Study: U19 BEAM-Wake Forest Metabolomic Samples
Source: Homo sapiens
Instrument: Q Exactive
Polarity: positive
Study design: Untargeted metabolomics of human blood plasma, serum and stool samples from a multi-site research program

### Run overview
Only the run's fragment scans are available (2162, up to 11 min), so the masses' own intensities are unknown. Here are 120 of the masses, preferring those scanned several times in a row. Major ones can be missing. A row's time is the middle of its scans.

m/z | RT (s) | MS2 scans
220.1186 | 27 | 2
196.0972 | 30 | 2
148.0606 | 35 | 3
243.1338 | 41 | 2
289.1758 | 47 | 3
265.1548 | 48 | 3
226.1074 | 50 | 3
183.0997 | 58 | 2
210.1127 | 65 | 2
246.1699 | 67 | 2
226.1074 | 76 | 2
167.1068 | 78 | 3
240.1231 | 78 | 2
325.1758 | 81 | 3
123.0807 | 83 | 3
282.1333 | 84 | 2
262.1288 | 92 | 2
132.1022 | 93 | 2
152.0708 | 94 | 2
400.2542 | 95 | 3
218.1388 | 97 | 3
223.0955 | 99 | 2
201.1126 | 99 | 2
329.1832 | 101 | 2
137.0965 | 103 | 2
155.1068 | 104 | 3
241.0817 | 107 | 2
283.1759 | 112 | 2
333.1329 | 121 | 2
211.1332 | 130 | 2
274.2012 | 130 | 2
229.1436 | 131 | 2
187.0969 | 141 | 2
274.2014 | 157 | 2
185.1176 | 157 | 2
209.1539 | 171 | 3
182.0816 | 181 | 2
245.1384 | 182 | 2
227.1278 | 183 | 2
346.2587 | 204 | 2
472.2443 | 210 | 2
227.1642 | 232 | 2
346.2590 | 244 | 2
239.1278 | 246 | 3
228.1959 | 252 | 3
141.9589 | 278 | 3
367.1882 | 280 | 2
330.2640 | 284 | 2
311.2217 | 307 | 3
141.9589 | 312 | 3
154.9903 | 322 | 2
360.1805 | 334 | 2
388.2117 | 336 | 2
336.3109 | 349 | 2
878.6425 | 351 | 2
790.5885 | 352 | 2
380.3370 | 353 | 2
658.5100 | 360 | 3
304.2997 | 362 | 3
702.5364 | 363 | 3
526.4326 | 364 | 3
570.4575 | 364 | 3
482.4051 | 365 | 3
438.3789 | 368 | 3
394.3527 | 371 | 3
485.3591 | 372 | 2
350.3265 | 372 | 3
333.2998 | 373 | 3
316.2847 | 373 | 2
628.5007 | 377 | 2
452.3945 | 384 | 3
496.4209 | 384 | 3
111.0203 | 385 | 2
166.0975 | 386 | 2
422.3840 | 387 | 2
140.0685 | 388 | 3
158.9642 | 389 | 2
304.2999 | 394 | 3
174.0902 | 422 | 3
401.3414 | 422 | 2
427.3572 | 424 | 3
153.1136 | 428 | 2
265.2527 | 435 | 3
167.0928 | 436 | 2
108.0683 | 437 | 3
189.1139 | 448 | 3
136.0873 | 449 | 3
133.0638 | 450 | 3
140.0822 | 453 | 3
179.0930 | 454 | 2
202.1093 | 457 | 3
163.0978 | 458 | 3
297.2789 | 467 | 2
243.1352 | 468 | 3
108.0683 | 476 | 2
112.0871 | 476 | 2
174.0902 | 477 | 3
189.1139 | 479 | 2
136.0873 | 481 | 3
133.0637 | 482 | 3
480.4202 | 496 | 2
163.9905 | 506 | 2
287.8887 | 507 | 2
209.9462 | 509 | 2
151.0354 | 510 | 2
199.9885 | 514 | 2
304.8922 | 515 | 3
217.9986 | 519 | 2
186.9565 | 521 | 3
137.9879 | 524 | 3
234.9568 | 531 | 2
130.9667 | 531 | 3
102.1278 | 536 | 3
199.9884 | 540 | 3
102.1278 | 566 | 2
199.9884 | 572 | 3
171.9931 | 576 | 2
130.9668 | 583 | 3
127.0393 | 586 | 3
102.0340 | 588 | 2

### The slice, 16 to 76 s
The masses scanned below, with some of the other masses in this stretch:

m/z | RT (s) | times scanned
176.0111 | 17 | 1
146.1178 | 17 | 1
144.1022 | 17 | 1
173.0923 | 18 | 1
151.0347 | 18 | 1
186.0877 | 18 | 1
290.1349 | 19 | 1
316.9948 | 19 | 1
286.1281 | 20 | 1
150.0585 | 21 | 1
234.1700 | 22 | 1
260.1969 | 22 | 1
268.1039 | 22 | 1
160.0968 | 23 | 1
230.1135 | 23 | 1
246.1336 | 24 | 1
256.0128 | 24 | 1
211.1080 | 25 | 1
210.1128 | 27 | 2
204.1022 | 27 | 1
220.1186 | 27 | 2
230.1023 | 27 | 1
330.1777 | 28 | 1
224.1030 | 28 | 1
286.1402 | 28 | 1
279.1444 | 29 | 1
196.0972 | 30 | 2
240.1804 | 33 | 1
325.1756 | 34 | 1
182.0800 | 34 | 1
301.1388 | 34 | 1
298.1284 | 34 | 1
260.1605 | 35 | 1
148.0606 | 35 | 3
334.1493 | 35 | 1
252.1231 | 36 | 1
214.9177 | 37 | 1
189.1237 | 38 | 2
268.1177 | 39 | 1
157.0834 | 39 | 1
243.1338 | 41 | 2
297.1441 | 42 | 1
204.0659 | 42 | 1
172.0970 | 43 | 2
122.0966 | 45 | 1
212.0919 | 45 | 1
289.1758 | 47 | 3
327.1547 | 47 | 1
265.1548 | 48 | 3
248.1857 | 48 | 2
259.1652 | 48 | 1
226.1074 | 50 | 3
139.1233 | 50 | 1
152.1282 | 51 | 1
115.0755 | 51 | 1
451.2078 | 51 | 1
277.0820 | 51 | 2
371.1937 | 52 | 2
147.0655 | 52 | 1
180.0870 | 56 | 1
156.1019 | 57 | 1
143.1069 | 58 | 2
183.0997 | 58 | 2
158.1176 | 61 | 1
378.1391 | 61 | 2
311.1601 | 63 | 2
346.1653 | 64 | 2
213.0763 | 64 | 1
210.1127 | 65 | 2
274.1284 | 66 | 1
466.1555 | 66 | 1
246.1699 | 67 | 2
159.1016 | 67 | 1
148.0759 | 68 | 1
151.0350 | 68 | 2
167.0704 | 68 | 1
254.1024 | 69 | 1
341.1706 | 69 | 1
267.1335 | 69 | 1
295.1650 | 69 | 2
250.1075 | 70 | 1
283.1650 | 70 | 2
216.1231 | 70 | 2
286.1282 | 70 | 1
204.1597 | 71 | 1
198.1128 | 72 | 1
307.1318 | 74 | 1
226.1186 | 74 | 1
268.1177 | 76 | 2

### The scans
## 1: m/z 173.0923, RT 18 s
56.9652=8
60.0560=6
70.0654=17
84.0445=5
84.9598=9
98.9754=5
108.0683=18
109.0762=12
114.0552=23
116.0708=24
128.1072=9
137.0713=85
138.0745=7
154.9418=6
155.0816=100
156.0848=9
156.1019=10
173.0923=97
Ion C7H13N2O3+, likely [M+H]+ of C7H12N2O3; structure open. (p = 0.75).
Peak assignments:
  70.0654: C4H8N+ loss of C3H5NO3
  84.0445: C4H6NO+ loss of C3H7NO2
  108.0683: C6H8N2+•
  109.0762: C6H9N2+ loss of CH2O2 + H2O
  114.0552: C5H8NO2+ loss of C2H5NO
  116.0708: C5H10NO2+ loss of C2H3NO
  137.0713: C7H9N2O+ loss of 2 H2O
  155.0816: C7H11N2O2+ loss of H2O
  173.0923: C7H13N2O3+ (precursor)
Chance of each structure for C7H12N2O3 [M+H]+:
  4-(1H-imidazol-5-yl)butane-1,2,3-triol, OCC(O)C(O)Cc1cnc[nH]1 (0.38)
  none of these (0.62)

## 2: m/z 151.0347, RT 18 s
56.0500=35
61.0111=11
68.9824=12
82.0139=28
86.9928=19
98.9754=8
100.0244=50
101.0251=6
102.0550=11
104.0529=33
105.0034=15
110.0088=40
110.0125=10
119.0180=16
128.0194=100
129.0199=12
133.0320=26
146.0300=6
Unassigned.

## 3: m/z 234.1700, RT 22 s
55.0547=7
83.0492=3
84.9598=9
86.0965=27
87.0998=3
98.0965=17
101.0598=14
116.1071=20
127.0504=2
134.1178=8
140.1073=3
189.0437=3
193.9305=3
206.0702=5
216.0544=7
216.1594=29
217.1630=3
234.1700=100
Ion C11H24NO4+, likely [M+H]+ of C11H23NO4; structure open. (p = 0.83).
Peak assignments:
  55.0547: C4H7+ loss of C7H17NO4
  83.0492: C5H7O+
  86.0965: C5H12N+ loss of C6H12O4
  98.0965: C6H12N+ loss of C5H12O4
  101.0598: C5H9O2+ loss of C6H15NO2
  116.1071: C6H14NO+ loss of C5H10O3
  134.1178: C6H16NO2+ loss of C5H8O2
  140.1073: C8H14NO+
  216.1594: C11H22NO3+ loss of H2O
  234.1700: C11H24NO4+ (precursor)

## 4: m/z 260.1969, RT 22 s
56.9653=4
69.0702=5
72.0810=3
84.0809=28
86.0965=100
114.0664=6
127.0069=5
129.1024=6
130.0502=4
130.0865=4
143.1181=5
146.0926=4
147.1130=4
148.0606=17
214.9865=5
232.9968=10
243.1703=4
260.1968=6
Ion C12H26N3O3+, likely [M+H]+ of C12H25N3O3; structure open. (p = 0.96).
Peak assignments:
  69.0702: C5H9+ loss of C7H17N3O3
  84.0809: C5H10N+ loss of C7H16N2O3
  86.0965: C5H12N+ loss of C7H14N2O3
  114.0664: C4H8N3O+ loss of C8H18O2
  129.1024: C6H13N2O+ loss of C6H13NO2
  130.0502: C5H8NO3+ loss of C7H18N2
  143.1181: C7H15N2O+ loss of C5H11NO2
  243.1703: C12H23N2O3+ loss of NH3
  260.1968: C12H26N3O3+ (precursor)
Chance of each structure for C12H25N3O3 [M+H]+:
  isoleucyl-lysine, CCC(C)C(N)C(=O)NC(CCCCN)C(=O)O (0.17)
  leucyllysine, CC(C)CC(N)C(=O)NC(CCCCN)C(=O)O (0.10)
  H-Lys-Leu-OH, CC(C)CC(NC(=O)C(N)CCCCN)C(=O)O (0.04)
  Lysyl-Isoleucine, CCC(C)C(NC(=O)C(N)CCCCN)C(=O)O (0.04)
  none of these (0.65)

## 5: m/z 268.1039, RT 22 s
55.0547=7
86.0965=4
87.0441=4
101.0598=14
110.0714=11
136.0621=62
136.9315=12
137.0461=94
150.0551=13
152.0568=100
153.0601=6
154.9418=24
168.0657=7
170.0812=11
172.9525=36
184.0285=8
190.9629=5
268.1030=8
Ion C10H14N5O4+, likely [M+H]+ of C10H13N5O4; structure open. (p = 0.93).
Peak assignments:
  55.0547: C4H7+
  87.0441: C4H7O2+ loss of C6H7N5O2
  101.0598: C5H9O2+ loss of C5H5N5O2
  110.0714: C5H8N3+ loss of C5H6N2O4
  136.0621: C5H6N5+ loss of C5H8O4
  137.0461: C5H5N4O+ loss of C5H9NO3
  150.0551: C8H8NO2+ loss of C2H6N4O2
  152.0568: C5H6N5O+ loss of C5H8O3
  168.0657: C8H10NO3+ loss of C2H4N4O
  170.0812: C8H12NO3+ loss of C2H2N4O
  268.1030: C10H14N5O4+ (precursor)
Chance of each structure for C10H13N5O4 [M+H]+:
  2'-Deoxyguanosine, N=c1nc(O)c2ncn(C3CC(O)C(CO)O3)c2[nH]1 (0.14)
  none of these (0.86)

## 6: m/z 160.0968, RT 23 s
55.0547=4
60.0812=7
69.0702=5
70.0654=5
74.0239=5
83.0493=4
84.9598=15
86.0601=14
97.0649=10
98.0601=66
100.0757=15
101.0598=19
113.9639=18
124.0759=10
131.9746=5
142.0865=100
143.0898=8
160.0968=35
Ion C7H14NO3+, likely [M+H]+ of C7H13NO3; structure open. (p = 0.78).
Peak assignments:
  55.0547: C4H7+ loss of C3H7NO3
  60.0812: C3H10N+ loss of C4H4O3
  69.0702: C5H9+ loss of C2H5NO3
  70.0654: C4H8N+ loss of C3H6O3
  74.0239: C2H4NO2+ loss of C5H10O
  86.0601: C4H8NO+ loss of C3H6O2
  97.0649: C6H9O+ loss of CH5NO2
  98.0601: C5H8NO+ loss of C2H6O2
  100.0757: C5H10NO+ loss of C2H4O2
  101.0598: C5H9O2+ loss of C2H5NO
  124.0759: C7H10NO+ loss of 2 H2O
  142.0865: C7H12NO2+ loss of H2O
  160.0968: C7H14NO3+ (precursor)

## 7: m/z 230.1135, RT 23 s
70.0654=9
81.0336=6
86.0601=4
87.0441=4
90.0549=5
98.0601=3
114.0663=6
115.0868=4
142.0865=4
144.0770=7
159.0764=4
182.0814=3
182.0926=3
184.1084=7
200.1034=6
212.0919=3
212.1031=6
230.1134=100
Composition C9H16N3O4+; not identified further. (p = 0.93).
Peak assignments:
  70.0654: C4H8N+ loss of C5H8N2O4
  81.0336: C5H5O+ loss of C4H11N3O3
  86.0601: C4H8NO+ loss of C5H8N2O3
  87.0441: C4H7O2+ loss of C5H9N3O2
  90.0549: C3H8NO2+ loss of C6H8N2O2
  98.0601: C5H8NO+ loss of C4H8N2O3
  114.0663: C4H8N3O+ loss of C5H8O3
  115.0868: C5H11N2O+ loss of C4H5NO3
  142.0865: C7H12NO2+ loss of C2H4N2O2
  144.0770: C5H10N3O2+ loss of C4H6O2
  159.0764: C6H11N2O3+ loss of C3H5NO
  182.0926: C8H12N3O2+ loss of CH4O2
  184.1084: C8H14N3O2+ loss of CH2O2
  200.1034: C8H14N3O3+ loss of CH2O
  212.1031: C9H14N3O3+ loss of H2O
  230.1134: C9H16N3O4+ (precursor)

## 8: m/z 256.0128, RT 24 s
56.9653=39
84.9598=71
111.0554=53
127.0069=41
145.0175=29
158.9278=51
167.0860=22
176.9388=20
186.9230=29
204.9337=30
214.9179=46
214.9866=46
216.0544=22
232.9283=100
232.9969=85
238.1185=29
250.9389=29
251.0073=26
Not annotated.

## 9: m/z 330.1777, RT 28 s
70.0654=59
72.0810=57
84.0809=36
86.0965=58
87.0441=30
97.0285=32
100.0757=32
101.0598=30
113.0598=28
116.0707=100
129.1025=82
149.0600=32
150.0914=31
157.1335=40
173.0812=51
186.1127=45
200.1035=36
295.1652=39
By mass alone: 157.1335 C8H17N2O+, 150.0914 C9H12NO+, 129.1025 C6H13N2O+, 116.0707 C5H10NO2+, 113.0598 C6H9O2+, 101.0598 C5H9O2+, 100.0757 C5H10NO+, 97.0285 C5H5O2+, 87.0441 C4H7O2+, 86.0965 C5H12N+, 84.0809 C5H10N+, 72.0810 C4H10N+, 70.0654 C4H8N+. Often a marker: 86.0965 (leucine or isoleucine immonium), 84.0809 (lysine or pipecolate immonium), 70.0654 (proline immonium); isomers are possible. Ranked ion formulas (unconfirmed): C13H24N5O5+ 0.11.

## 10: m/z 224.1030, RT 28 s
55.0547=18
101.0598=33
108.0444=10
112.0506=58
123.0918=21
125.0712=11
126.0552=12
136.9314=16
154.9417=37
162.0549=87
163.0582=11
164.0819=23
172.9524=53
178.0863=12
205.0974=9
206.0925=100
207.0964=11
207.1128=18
Ion C10H14N3O3+, likely [M+H]+ of C10H13N3O3; structure open. (p = 0.73).
Peak assignments:
  55.0547: C4H7+ loss of C6H7N3O3
  101.0598: C5H9O2+ loss of C5H5N3O
  108.0444: C6H6NO+ loss of C4H8N2O2
  112.0506: C4H6N3O+ loss of C6H8O2
  123.0918: C7H11N2+ loss of C3H3NO3
  125.0712: C6H9N2O+ loss of C4H5NO2
  126.0552: C6H8NO2+ loss of C4H6N2O
  162.0549: C9H8NO2+ loss of CH6N2O
  164.0819: C8H10N3O+ loss of C2H4O2
  206.0925: C10H12N3O2+ loss of H2O

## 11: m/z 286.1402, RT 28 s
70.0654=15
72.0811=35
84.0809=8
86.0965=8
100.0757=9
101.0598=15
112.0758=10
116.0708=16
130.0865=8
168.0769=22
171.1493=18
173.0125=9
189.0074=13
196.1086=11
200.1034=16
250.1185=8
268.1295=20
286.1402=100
Ion formula probably C12H20N3O5+. (p = 0.76).
Peak assignments:
  70.0654: C4H8N+
  72.0811: C4H10N+
  84.0809: C5H10N+
  86.0965: C5H12N+
  100.0757: C5H10NO+ loss of C7H10N2O4
  101.0598: C5H9O2+ loss of C7H11N3O3
  112.0758: C6H10NO+ loss of C6H10N2O4
  116.0708: C5H10NO2+ loss of C7H10N2O3
  130.0865: C6H12NO2+ loss of C6H8N2O3
  168.0769: C7H10N3O2+ loss of C5H10O3
  171.1493: C9H19N2O+ loss of C3HNO4
  196.1086: C9H14N3O2+ loss of C3H6O3
  200.1034: C8H14N3O3+ loss of C4H6O2
  250.1185: C12H16N3O3+ loss of 2 H2O
  268.1295: C12H18N3O4+ loss of H2O
  286.1402: C12H20N3O5+ (precursor)

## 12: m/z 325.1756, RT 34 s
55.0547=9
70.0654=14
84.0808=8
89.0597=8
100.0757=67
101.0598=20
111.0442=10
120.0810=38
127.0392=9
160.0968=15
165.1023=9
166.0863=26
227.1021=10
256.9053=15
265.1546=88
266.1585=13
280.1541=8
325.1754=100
Ion formula probably C16H25N2O5+. This spectrum alone may not be enough to confirm it. (p = 0.69).
Peak assignments:
  55.0547: C4H7+
  70.0654: C4H8N+
  84.0808: C5H10N+
  89.0597: C4H9O2+
  100.0757: C5H10NO+
  101.0598: C5H9O2+
  111.0442: C6H7O2+
  120.0810: C8H10N+
  127.0392: C6H7O3+ loss of C10H18N2O2
  160.0968: C7H14NO3+ loss of C9H11NO2
  165.1023: C9H13N2O+ loss of C7H12O4
  166.0863: C9H12NO2+ loss of C7H13NO3
  227.1021: C10H15N2O4+ loss of C6H10O
  265.1546: C14H21N2O3+ loss of C2H4O2
  280.1541: C15H22NO4+ loss of CH3NO
  325.1754: C16H25N2O5+ (precursor)

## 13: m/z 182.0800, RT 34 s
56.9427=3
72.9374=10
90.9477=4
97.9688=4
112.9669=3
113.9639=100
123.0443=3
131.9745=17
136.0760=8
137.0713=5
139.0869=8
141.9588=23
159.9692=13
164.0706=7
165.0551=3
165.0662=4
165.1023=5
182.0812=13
By mass alone: 137.0713 C7H9N2O+, 136.0760 C8H10NO+.

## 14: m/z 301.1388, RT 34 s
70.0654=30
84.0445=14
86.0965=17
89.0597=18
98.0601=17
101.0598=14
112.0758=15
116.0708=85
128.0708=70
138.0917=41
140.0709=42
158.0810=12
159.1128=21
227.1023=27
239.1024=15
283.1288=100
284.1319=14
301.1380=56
Neutral losses: H2O to 283.1288, C8H13NO5 to 98.0601. Ranked ion formulas (unconfirmed): C13H21N2O6+ 0.88. If right, neutral C13H20N2O6, [M+H]+. If C13H21N2O6+: fragment formulas: 283.1288 C13H19N2O5+, 239.1024 C11H15N2O4+, 227.1023 C10H15N2O4+, 159.1128 C7H15N2O2+, 158.0810 C7H12NO3+, 140.0709 C7H10NO2+, 138.0917 C8H12NO+, 128.0708 C6H10NO2+, 116.0708 C5H10NO2+, 112.0758 C6H10NO+, 101.0598 C5H9O2+, 98.0601 C5H8NO+, 89.0597 C4H9O2+, 86.0965 C5H12N+, 84.0445 C4H6NO+, 70.0654 C4H8N+.

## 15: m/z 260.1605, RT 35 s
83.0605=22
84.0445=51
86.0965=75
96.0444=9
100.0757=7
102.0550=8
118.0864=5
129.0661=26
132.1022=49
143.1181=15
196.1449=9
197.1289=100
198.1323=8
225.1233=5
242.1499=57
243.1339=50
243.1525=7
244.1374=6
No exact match. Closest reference: gamma-Glutamylleucine, CC(C)CC(N=C(O)CCC(N)C(=O)O)C(=O)O ([M+H]+ 261.1445), shifted by -0.9840 (+HN -O). (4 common, 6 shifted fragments) Likely C11H21N3O4, observed as [M+H]+. The link is tentative.
Peak assignments:
  83.0605: C4H7N2+ loss of C7H15NO4
  84.0445: C4H6NO+ loss of C7H16N2O3
  86.0965: C5H12N+ loss of C6H10N2O4
  102.0550: C4H8NO2+ loss of C7H14N2O2
  129.0661: C5H9N2O2+ loss of C6H13NO2
  132.1022: C6H14NO2+ loss of C5H8N2O2
  197.1289: C10H17N2O2+ loss of CH5NO2
  242.1499: C11H20N3O3+ loss of H2O
  243.1339: C11H19N2O4+ loss of NH3

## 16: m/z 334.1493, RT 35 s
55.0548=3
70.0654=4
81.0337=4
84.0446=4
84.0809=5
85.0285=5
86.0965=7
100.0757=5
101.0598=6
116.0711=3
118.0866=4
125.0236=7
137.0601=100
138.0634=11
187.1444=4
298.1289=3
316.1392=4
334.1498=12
Composition C14H24NO8+; not identified further. (p = 1.00).
Peak assignments:
  81.0337: C5H5O+
  85.0285: C4H5O2+
  101.0598: C5H9O2+
  125.0236: C6H5O3+
  137.0601: C8H9O2+ loss of C6H15NO6
  334.1498: C14H24NO8+ (precursor)

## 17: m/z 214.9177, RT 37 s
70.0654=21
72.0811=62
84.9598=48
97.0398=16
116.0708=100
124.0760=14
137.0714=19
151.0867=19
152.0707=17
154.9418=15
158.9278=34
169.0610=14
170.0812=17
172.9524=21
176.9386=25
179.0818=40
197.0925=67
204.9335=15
Unknown.

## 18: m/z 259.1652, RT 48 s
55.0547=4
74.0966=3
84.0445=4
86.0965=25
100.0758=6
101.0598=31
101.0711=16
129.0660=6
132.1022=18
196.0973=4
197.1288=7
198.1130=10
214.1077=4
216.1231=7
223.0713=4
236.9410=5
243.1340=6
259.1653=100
Composition C12H23N2O4+; not identified further. (p = 0.99).
Peak assignments:
  55.0547: C4H7+
  74.0966: C4H12N+ loss of C8H11NO4
  84.0445: C4H6NO+ loss of C8H17NO3
  86.0965: C5H12N+ loss of C7H11NO4
  100.0758: C5H10NO+ loss of C7H13NO3
  101.0598: C5H9O2+ loss of C7H14N2O2
  101.0711: C4H9N2O+ loss of C8H14O3
  129.0660: C5H9N2O2+ loss of C7H14O2
  132.1022: C6H14NO2+ loss of C6H9NO2
  196.0973: C10H14NO3+
  197.1288: C10H17N2O2+ loss of C2H6O2
  198.1130: C10H16NO3+ loss of C2H7NO
  214.1077: C10H16NO4+ loss of C2H7N
  216.1231: C10H18NO4+ loss of C2H5N
  243.1340: C11H19N2O4+ loss of CH4
  259.1653: C12H23N2O4+ (precursor)

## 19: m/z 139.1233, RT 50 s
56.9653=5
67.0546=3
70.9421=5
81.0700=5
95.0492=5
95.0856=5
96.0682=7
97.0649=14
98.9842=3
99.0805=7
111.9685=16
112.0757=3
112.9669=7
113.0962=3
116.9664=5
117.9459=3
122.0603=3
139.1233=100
By mass alone: 95.0856 C7H11+, 81.0700 C6H9+, 67.0546 C5H7+.

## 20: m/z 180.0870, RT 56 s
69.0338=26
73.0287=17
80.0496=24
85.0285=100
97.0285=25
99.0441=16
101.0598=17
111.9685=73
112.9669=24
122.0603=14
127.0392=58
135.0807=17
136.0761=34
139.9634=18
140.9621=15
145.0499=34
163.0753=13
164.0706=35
Composition C6H14NO5+; not identified further. (p = 0.96).
Peak assignments:
  69.0338: C4H5O+
  73.0287: C3H5O2+ loss of C3H9NO3
  85.0285: C4H5O2+
  97.0285: C5H5O2+
  99.0441: C5H7O2+
  101.0598: C5H9O2+ loss of CH5NO3
  127.0392: C6H7O3+ loss of 2 H2O + NH3
  145.0499: C6H9O4+ loss of H2O + NH3

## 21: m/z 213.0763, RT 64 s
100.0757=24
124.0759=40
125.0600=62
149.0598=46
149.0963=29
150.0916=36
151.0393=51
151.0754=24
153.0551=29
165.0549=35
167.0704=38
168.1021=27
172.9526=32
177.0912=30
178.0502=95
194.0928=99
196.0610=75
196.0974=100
Composition C10H13O5+; not identified further. A better scan would help confirm this. Much of the strong signal is not assigned to this ion.

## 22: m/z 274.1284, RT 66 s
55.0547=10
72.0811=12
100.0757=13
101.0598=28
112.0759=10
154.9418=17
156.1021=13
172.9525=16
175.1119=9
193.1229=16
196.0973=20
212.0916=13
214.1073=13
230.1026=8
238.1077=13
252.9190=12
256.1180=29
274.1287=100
Composition C12H20NO6+; not identified further. (p = 0.99).
Peak assignments:
  55.0547: C4H7+
  72.0811: C4H10N+
  100.0757: C5H10NO+ loss of C7H10O5
  101.0598: C5H9O2+ loss of C7H11NO4
  112.0759: C6H10NO+ loss of C6H10O5
  156.1021: C8H14NO2+ loss of C4H6O4
  196.0973: C10H14NO3+ loss of C2H6O3
  212.0916: C10H14NO4+ loss of C2H6O2
  214.1073: C10H16NO4+ loss of C2H4O2
  230.1026: C10H16NO5+ loss of C2H4O
  238.1077: C12H16NO4+ loss of 2 H2O
  256.1180: C12H18NO5+ loss of H2O
  274.1287: C12H20NO6+ (precursor)

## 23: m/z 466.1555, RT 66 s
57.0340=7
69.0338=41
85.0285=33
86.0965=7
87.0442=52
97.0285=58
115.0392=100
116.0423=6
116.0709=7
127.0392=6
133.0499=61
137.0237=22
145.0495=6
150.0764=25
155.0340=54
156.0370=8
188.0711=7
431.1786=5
Composition C18H28NO13+; not identified further. (p = 1.00).
Peak assignments:
  57.0340: C3H5O+
  69.0338: C4H5O+
  85.0285: C4H5O2+
  87.0442: C4H7O2+
  97.0285: C5H5O2+
  115.0392: C5H7O3+
  127.0392: C6H7O3+
  133.0499: C5H9O4+
  137.0237: C7H5O3+
  145.0495: C6H9O4+
  150.0764: C5H12NO4+
  155.0340: C7H7O4+
  188.0711: C11H10NO2+

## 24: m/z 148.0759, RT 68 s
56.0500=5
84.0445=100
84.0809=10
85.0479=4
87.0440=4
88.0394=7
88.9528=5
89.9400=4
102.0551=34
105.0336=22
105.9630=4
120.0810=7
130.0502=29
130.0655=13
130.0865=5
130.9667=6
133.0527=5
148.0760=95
Ion C9H10NO+, likely [M+H]+ of C9H9NO; structure open. (p = 0.74).
Peak assignments:
  56.0500: C3H6N+ loss of C6H4O
  84.0445: C4H6NO+ loss of C5H4
  105.0336: C7H5O+ loss of C2H5N
  120.0810: C8H10N+ loss of CO
  130.0655: C9H8N+ loss of H2O
  148.0760: C9H10NO+ (precursor)
Chance of each structure for C9H9NO [M+H]+:
  3-methyl-2-oxindole, CC1C(O)=Nc2ccccc21 (0.13)
  none of these (0.87)

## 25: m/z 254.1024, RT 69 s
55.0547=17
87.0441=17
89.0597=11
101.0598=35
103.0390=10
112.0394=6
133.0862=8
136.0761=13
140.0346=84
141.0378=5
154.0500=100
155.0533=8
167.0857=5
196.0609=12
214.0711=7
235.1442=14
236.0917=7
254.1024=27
Composition C12H16NO5+; not identified further. (p = 0.99).
Peak assignments:
  55.0547: C4H7+ loss of C8H9NO5
  87.0441: C4H7O2+ loss of C8H9NO3
  89.0597: C4H9O2+ loss of C8H7NO3
  101.0598: C5H9O2+ loss of C7H7NO3
  103.0390: C4H7O3+ loss of C8H9NO2
  112.0394: C5H6NO2+ loss of C7H10O3
  133.0862: C6H13O3+ loss of C6H3NO2
  136.0761: C8H10NO+ loss of C4H6O4
  140.0346: C6H6NO3+ loss of C6H10O2
  154.0500: C7H8NO3+ loss of C5H8O2
  196.0609: C9H10NO4+ loss of C3H6O
  214.0711: C9H12NO5+ loss of C3H4
  236.0917: C12H14NO4+ loss of H2O
  254.1024: C12H16NO5+ (precursor)

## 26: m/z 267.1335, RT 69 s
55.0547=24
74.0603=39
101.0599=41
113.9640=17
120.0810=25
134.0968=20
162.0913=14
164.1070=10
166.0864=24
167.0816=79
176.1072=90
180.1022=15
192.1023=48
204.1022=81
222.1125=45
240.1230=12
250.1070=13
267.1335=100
Ion C13H19N2O4+, likely [M+H]+ of C13H18N2O4; structure open. (p = 0.81). Likely class: Carboxylic acids and derivatives.
Peak assignments:
  55.0547: C4H7+
  74.0603: C3H8NO+ loss of C10H11NO3
  101.0599: C5H9O2+ loss of C8H10N2O2
  120.0810: C8H10N+ loss of C5H9NO4
  134.0968: C9H12N+ loss of C4H7NO4
  162.0913: C10H12NO+ loss of C3H7NO3
  164.1070: C10H14NO+ loss of C3H5NO3
  166.0864: C9H12NO2+ loss of C4H7NO2
  167.0816: C8H11N2O2+ loss of C5H8O2
  176.1072: C11H14NO+ loss of C2H5NO3
  180.1022: C10H14NO2+ loss of C3H5NO2
  192.1023: C11H14NO2+ loss of C2H5NO2
  204.1022: C12H14NO2+ loss of CH5NO2
  222.1125: C12H16NO3+ loss of CH3NO
  240.1230: C12H18NO4+ loss of HCN
  250.1070: C13H16NO4+ loss of NH3
  267.1335: C13H19N2O4+ (precursor)

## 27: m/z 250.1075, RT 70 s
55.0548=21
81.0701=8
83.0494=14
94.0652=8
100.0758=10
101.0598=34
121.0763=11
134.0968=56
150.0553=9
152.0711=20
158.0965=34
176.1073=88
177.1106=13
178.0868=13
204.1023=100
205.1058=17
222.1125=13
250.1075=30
Comes out with scan 26, and the two masses fit one molecule, C13H18N2O4, as [M+H]+ there and [M+H-NH3]+ here. The ion is then C13H16NO4+.
Peak assignments:
  55.0548: C4H7+ loss of C9H9NO4
  81.0701: C6H9+ loss of C7H7NO4
  83.0494: C5H7O+ loss of C8H9NO3
  94.0652: C6H8N+ loss of C7H8O4
  100.0758: C5H10NO+ loss of C8H6O3
  101.0598: C5H9O2+ loss of C8H7NO2
  134.0968: C9H12N+ loss of C4H4O4
  150.0553: C8H8NO2+ loss of C5H8O2
  152.0711: C8H10NO2+ loss of C5H6O2
  158.0965: C11H12N+ loss of C2H4O4
  176.1073: C11H14NO+ loss of C2H2O3
  178.0868: C10H12NO2+ loss of C3H4O2
  204.1023: C12H14NO2+ loss of CH2O2
  222.1125: C12H16NO3+ loss of CO
  250.1075: C13H16NO4+ (precursor)

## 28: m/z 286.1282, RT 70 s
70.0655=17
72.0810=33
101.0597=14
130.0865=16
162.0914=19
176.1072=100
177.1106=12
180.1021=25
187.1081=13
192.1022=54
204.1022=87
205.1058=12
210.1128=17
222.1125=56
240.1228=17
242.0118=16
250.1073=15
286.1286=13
Ion C13H20NO6+, likely [M+H]+ of C13H19NO6; structure open. (p = 0.92).
Peak assignments:
  70.0655: C4H8N+
  72.0810: C4H10N+
  101.0597: C5H9O2+ loss of C8H11NO4
  130.0865: C6H12NO2+ loss of C7H8O4
  162.0914: C10H12NO+ loss of C3H8O5
  176.1072: C11H14NO+ loss of C2H6O5
  180.1021: C10H14NO2+ loss of C3H6O4
  192.1022: C11H14NO2+ loss of C2H6O4
  204.1022: C12H14NO2+
  210.1128: C11H16NO3+ loss of C2H4O3
  222.1125: C12H16NO3+ loss of CH2O2 + H2O
  240.1228: C12H18NO4+ loss of CH2O2
  250.1073: C13H16NO4+ loss of 2 H2O
  286.1286: C13H20NO6+ (precursor)

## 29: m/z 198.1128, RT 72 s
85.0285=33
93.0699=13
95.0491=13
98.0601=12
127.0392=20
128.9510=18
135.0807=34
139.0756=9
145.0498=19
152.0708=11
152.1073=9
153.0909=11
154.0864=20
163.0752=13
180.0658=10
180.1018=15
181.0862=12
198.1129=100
The ion is best explained as C10H16NO3+.
Peak assignments:
  85.0285: C4H5O2+ loss of C6H11NO
  93.0699: C7H9+ loss of C3H7NO3
  95.0491: C6H7O+ loss of C4H9NO2
  98.0601: C5H8NO+ loss of C5H8O2
  127.0392: C6H7O3+ loss of C4H9N
  135.0807: C9H11O+ loss of CH5NO2
  139.0756: C8H11O2+ loss of C2H5NO
  152.0708: C8H10NO2+ loss of C2H6O
  152.1073: C9H14NO+ loss of CH2O2
  153.0909: C9H13O2+ loss of CH3NO
  154.0864: C8H12NO2+ loss of C2H4O
  163.0752: C10H11O2+ loss of H2O + NH3
  180.1018: C10H14NO2+ loss of H2O
  181.0862: C10H13O3+ loss of NH3
  198.1129: C10H16NO3+ (precursor)

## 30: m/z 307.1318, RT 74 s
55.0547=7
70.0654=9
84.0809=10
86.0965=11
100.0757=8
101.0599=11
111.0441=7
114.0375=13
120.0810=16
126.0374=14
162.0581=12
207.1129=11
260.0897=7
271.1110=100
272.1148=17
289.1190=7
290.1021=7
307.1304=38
Best formula C12H22N2O5S as [M+H]+; not identified further.
Peak assignments:
  55.0547: C4H7+
  70.0654: C4H8N+
  84.0809: C5H10N+
  86.0965: C5H12N+
  100.0757: C5H10NO+
  101.0599: C5H9O2+
  111.0441: C6H7O2+ loss of C6H16N2O3S
  114.0375: C5H8NS+ loss of C7H15NO5
  120.0810: C8H10N+
  126.0374: C6H8NS+ loss of C6H15NO5
  162.0581: C6H12NO2S+ loss of C6H11NO3
  207.1129: C11H15N2O2+
  271.1110: C12H19N2O3S+ loss of 2 H2O
  307.1304: C12H23N2O5S+ (precursor)

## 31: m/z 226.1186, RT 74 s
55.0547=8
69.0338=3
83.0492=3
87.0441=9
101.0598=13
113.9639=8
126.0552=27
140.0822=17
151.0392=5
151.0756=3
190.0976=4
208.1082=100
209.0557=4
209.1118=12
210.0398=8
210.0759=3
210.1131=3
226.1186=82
Ion C10H16N3O3+, likely [M+H]+ of C10H15N3O3; structure open. (p = 0.93).
Peak assignments:
  55.0547: C4H7+ loss of C6H9N3O3
  87.0441: C4H7O2+ loss of C6H9N3O
  101.0598: C5H9O2+ loss of C5H7N3O
  126.0552: C6H8NO2+ loss of C4H8N2O
  140.0822: C6H10N3O+ loss of C4H6O2
  151.0392: C8H7O3+ loss of C2H9N3
  190.0976: C10H12N3O+ loss of 2 H2O
  208.1082: C10H14N3O2+ loss of H2O
  226.1186: C10H16N3O3+ (precursor)

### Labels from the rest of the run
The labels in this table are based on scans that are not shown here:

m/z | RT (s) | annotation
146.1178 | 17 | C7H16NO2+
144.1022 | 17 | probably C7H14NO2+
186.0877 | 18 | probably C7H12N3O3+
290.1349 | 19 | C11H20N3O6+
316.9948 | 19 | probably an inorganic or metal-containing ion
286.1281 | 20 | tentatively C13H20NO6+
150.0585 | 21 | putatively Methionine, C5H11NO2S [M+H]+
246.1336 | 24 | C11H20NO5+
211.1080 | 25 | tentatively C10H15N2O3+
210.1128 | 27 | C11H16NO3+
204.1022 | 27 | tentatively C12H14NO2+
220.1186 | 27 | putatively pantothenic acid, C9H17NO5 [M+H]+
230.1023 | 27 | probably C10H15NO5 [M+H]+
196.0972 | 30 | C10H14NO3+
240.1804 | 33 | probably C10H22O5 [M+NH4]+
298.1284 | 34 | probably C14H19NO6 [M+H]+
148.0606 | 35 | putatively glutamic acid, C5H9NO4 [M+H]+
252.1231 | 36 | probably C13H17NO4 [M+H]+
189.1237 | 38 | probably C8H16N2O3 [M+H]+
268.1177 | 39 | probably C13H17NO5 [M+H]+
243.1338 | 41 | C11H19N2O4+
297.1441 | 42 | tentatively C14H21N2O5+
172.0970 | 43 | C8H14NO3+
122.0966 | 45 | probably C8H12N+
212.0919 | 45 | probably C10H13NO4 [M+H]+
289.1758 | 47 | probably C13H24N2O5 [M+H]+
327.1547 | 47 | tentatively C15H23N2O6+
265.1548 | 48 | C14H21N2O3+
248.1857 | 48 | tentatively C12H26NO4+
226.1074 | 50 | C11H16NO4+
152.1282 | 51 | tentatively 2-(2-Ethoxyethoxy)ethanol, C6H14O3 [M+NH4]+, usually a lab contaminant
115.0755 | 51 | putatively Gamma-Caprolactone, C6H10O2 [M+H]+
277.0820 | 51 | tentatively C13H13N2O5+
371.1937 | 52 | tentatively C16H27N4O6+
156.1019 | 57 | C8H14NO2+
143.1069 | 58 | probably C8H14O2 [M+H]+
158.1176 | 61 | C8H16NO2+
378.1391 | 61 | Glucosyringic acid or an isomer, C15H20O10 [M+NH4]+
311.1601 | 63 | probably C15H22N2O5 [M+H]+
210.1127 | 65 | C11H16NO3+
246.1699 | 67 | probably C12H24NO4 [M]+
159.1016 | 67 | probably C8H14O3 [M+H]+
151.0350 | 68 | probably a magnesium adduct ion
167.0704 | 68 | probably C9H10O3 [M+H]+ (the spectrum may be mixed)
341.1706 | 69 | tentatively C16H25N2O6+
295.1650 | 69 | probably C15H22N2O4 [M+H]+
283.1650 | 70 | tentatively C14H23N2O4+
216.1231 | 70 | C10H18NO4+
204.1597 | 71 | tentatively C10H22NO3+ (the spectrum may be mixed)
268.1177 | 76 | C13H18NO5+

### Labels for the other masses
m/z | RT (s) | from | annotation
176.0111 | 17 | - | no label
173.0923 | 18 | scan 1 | probably C7H12N2O3 [M+H]+
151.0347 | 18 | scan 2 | no label
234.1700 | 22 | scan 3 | probably C11H23NO4 [M+H]+
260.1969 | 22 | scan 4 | probably C12H25N3O3 [M+H]+
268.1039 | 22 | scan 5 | probably C10H13N5O4 [M+H]+
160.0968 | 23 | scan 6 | probably C7H13NO3 [M+H]+
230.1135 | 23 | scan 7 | C9H16N3O4+
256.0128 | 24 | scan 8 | no label
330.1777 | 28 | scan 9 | no label
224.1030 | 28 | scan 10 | probably C10H13N3O3 [M+H]+
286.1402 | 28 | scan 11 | tentatively C12H20N3O5+
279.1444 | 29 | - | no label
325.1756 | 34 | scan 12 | tentatively C16H25N2O5+
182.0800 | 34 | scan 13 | no label
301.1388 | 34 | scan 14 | no label
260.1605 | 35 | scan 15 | probably C11H21N3O4 [M+H]+
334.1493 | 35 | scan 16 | C14H24NO8+
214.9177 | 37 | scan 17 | no label
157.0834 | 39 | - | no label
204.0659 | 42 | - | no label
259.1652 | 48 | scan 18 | C12H23N2O4+
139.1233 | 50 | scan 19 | no label
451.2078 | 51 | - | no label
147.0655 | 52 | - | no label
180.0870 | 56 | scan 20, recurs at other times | C6H14NO5+ (perhaps background, or a peak's tail)
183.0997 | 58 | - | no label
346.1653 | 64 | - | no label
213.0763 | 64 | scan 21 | probably C10H13O5+ (the spectrum may be mixed)
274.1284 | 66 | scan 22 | C12H20NO6+
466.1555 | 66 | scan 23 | C18H28NO13+
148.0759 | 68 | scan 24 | probably C9H9NO [M+H]+
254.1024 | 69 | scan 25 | C12H16NO5+
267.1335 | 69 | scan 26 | probably C13H18N2O4 [M+H]+
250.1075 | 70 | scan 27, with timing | probably [M+H-NH3]+ of the molecule that gives 267.1335 (C13H18N2O4)
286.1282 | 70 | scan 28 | probably C13H19NO6 [M+H]+
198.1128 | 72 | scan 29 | C10H16NO3+
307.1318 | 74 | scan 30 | probably C12H22N2O5S [M+H]+
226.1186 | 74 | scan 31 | probably C10H15N3O3 [M+H]+

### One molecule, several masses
- At 69 s, 2 masses probably come from one molecule, C13H18N2O4: 267.1335 [M+H]+ and 250.1075 [M+H-NH3]+.